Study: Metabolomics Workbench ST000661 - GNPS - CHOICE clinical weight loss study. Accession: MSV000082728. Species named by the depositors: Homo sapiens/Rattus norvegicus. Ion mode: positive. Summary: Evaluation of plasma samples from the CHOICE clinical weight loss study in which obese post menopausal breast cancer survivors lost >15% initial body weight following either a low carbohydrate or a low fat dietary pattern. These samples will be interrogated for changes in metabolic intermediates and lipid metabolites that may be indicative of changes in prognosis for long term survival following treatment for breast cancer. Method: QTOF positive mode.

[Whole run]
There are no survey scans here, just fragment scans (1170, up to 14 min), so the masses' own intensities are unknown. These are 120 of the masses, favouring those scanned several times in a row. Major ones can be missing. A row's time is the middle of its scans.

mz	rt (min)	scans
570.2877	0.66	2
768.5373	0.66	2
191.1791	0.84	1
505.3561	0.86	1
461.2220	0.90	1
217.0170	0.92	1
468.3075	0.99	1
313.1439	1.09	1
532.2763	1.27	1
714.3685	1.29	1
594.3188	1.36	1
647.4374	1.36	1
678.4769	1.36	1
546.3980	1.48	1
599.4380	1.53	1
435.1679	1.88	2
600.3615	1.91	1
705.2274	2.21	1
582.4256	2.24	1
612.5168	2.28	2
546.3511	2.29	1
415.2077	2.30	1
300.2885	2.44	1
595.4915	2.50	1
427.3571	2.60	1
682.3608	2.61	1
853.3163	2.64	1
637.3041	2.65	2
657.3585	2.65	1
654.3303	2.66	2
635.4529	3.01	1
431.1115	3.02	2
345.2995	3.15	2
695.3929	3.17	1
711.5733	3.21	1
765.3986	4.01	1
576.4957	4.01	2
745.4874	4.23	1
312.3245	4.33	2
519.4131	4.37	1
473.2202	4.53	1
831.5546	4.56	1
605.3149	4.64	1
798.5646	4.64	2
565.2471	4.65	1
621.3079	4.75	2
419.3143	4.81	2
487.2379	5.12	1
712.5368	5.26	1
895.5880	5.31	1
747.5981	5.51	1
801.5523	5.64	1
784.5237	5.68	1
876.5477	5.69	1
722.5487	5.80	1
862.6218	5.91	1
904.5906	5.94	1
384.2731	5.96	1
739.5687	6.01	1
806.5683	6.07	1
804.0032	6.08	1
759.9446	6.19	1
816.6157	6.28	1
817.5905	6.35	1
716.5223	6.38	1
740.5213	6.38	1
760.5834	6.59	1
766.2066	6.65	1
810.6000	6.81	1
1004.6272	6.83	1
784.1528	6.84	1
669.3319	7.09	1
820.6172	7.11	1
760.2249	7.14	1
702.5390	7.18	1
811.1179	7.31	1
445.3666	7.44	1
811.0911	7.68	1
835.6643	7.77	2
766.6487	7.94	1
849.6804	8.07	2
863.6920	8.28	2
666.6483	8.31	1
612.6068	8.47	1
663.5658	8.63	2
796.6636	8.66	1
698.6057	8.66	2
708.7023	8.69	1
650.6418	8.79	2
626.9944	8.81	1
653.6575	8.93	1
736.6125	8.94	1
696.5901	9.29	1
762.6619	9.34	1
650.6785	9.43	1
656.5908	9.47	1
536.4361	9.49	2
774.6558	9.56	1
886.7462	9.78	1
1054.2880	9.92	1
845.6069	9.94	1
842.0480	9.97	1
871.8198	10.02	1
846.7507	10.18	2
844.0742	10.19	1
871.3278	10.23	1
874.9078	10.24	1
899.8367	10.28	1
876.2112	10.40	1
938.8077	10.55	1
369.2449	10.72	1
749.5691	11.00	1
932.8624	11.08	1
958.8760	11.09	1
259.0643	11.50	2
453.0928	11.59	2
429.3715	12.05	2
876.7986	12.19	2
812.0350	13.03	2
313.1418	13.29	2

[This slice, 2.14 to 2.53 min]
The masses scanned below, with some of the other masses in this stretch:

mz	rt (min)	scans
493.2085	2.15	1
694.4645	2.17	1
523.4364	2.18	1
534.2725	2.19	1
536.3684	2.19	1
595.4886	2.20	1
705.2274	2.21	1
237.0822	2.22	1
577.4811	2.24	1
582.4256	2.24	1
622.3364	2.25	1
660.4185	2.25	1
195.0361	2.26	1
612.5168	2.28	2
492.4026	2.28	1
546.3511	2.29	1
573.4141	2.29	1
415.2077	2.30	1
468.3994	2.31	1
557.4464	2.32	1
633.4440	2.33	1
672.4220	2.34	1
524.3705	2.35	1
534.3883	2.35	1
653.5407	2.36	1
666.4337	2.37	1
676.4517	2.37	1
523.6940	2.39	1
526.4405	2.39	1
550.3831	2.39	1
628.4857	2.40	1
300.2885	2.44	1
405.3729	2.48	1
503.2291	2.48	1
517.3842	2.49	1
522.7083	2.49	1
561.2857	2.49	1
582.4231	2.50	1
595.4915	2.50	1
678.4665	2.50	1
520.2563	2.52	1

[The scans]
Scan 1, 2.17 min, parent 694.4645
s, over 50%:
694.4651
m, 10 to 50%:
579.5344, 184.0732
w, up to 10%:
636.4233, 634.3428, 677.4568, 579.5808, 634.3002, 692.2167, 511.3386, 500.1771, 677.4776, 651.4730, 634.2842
Tentative composition C35H69NO10P+.

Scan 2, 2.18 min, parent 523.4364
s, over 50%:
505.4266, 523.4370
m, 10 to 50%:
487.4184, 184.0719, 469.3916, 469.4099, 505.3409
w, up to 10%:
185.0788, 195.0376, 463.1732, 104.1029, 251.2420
Tentative composition C32H59O5+. This scan alone may not settle the call. Estimated probability 0.55.
Assigned peaks: 523.4370 = C32H59O5+ (precursor); 505.4266 = C32H57O4+ (H2O lost); 487.4184 = C32H55O3+ (2 H2O lost); 469.3916 = C28H53O5+ (C4H6 lost)

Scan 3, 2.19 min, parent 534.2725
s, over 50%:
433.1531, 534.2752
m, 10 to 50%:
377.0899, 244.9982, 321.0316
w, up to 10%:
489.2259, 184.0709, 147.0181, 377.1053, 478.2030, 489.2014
Tentative formulas, best first: C29H41KN3O4+, score 0.48. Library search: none.

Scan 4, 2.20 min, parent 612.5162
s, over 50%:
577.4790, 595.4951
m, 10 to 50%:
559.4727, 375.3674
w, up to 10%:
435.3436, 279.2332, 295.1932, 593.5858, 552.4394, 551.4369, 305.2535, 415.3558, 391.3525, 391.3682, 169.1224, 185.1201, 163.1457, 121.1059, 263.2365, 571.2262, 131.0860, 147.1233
Tentative composition C36H70NO6+. This ion alone may not settle the call.

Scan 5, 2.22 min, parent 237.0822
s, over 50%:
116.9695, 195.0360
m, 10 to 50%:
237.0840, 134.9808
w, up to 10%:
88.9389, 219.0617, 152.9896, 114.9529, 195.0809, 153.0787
Likely inorganic or metal-containing ion. Estimated probability 0.93.

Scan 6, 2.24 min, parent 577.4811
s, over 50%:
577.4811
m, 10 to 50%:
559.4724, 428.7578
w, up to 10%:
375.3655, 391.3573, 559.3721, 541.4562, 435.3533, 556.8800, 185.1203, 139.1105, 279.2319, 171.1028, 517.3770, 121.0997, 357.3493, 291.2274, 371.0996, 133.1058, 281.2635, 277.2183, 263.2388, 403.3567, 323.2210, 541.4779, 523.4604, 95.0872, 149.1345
Ion formula C36H65O5+; adduct and structure open.

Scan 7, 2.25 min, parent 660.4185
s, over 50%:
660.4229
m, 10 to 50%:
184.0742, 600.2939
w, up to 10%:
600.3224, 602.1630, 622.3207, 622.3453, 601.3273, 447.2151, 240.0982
Tentative composition C34H63NO9P+. This scan alone may not settle the call.

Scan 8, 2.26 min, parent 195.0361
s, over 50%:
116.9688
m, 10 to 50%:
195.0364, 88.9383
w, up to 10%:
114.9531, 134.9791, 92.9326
Likely inorganic or metal-containing ion. Estimated probability 0.80.

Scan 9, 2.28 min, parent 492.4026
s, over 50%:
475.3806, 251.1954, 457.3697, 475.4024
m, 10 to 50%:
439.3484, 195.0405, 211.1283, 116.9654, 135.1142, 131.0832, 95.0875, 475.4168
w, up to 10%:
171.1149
Tentative composition C30H54NO4+.

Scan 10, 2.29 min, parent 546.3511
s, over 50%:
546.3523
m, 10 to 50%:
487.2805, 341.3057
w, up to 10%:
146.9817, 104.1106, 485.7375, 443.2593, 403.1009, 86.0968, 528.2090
Likely the lipid LPC 18:0 (C26H54NO7P, [M+Na]+). Estimated probability 0.74.
Assigned peaks: 546.3523 = C26H54NNaO7P+ (precursor); 487.2805 = C23H45NaO7P+ (C3H9N lost); 341.3057 = C21H41O3+; 146.9817 = C2H5NaO4P+

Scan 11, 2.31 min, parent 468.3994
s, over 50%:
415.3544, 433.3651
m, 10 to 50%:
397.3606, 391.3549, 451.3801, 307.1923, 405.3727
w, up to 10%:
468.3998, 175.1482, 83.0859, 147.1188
Losses from the precursor: H2O + NH3 to 433.3651. Fragments with one fitting formula: 83.0859 C6H11+. No confident formula. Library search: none.

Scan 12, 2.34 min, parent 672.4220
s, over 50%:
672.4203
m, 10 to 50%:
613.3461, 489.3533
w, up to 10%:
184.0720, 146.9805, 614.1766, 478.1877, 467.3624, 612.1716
Tentative composition C33H64NNaO9P+. Estimated probability 0.65.
Assigned peaks: 672.4203 = C33H64NNaO9P+ (precursor); 613.3461 = C30H55NaO9P+ (C3H9N lost); 489.3533 = C28H50NaO5+

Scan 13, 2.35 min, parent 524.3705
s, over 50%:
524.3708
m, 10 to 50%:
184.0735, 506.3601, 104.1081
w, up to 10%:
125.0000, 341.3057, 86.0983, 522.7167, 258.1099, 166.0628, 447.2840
Elutes with scan 10, and the two masses fit one molecule, C26H54NO7P, as [M+Na]+ there and [M+H]+ here. LPC 18:0, C26H54NO7P, [M+H]+; lysophosphatidylcholine by its class-specific fragments.
Assigned peaks: 524.3708 = C26H55NO7P+ (precursor); 506.3601 = C26H53NO6P+ (H2O lost); 341.3057 = C21H41O3+; 184.0735 = C5H15NO4P+; 125.0000 = C2H6O4P+; 104.1081 = C5H14NO+

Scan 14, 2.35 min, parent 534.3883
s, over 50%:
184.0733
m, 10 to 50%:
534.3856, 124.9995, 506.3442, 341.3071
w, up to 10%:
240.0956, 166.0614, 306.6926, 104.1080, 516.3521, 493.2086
Ion C28H57NO6P+, likely [M+H]+ of C28H56NO6P; structure open. Estimated probability 0.89. Class: Glycerophospholipids.
Assigned peaks: 341.3071 = C21H41O3+; 184.0733 = C5H15NO4P+; 124.9995 = C2H6O4P+; 104.1080 = C5H14NO+

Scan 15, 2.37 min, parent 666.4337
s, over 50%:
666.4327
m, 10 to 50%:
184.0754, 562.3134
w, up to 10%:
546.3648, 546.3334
Tentative composition C33H65NO10P+. Estimated probability 0.64.
Assigned peaks: 666.4327 = C33H65NO10P+ (precursor); 184.0754 = C12H10NO+

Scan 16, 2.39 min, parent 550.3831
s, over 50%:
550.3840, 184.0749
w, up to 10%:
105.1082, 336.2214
Ion C28H57NO7P+, likely [M+H]+ of C28H56NO7P; structure open. Estimated probability 0.90. Class: Glycerophospholipids.
Assigned peaks: 550.3840 = C28H57NO7P+ (precursor); 184.0749 = C12H10NO+

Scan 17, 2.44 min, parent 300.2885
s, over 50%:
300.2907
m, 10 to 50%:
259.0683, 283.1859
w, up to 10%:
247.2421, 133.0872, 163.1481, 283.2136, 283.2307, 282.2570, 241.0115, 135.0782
Tentative composition C18H38NO2+.

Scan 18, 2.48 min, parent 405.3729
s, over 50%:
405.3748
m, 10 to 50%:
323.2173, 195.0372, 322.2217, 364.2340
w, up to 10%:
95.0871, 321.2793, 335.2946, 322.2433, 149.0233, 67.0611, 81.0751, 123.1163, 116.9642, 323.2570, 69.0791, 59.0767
Tentative composition C27H49O2+. May be an in-source fragment.

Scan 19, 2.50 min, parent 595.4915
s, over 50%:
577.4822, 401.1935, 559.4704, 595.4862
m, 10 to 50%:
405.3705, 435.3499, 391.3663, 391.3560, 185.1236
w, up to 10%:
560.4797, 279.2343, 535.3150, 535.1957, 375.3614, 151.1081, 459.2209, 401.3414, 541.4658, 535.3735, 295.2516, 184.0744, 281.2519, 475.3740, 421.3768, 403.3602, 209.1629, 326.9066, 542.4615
Losses from the precursor: H2O to 577.4822, 2 H2O to 559.4704. No confident formula. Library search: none.

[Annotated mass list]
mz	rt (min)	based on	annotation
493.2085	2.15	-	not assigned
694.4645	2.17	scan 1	tentatively C35H69NO10P+
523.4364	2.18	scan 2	tentatively C32H59O5+
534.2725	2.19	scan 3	not assigned
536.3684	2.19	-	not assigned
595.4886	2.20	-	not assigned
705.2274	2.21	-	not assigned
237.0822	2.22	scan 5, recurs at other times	probably an inorganic or metal-containing ion (perhaps background, or a peak's tail)
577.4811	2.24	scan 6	probably C36H65O5+
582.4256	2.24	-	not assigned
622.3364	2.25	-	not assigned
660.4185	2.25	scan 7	tentatively C34H63NO9P+
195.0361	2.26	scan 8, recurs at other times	probably an inorganic or metal-containing ion (perhaps background, or a peak's tail)
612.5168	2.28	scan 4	tentatively C36H70NO6+
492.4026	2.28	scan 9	tentatively C30H54NO4+
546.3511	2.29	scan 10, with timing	probably [M+Na]+ of the molecule that gives 524.3705 (LPC 18:0)
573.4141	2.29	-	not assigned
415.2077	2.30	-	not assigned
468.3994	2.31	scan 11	not assigned
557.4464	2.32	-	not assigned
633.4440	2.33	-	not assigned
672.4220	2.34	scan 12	tentatively C33H64NNaO9P+
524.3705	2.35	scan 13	LPC 18:0, C26H54NO7P [M+H]+
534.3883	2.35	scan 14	probably C28H56NO6P [M+H]+
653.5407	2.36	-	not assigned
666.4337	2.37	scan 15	tentatively C33H65NO10P+
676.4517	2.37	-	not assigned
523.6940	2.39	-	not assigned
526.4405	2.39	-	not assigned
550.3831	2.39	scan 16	probably C28H56NO7P [M+H]+
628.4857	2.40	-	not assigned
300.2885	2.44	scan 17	tentatively C18H38NO2+
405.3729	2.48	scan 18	tentatively C27H49O2+
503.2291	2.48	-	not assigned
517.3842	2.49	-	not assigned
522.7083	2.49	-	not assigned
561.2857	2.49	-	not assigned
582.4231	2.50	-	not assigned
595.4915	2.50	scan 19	not assigned
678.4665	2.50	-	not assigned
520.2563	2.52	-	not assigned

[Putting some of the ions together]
- At 2.35 min, 2 masses probably come from one molecule, LPC 18:0 (C26H54NO7P): 524.3705 [M+H]+ and 546.3511 [M+Na]+.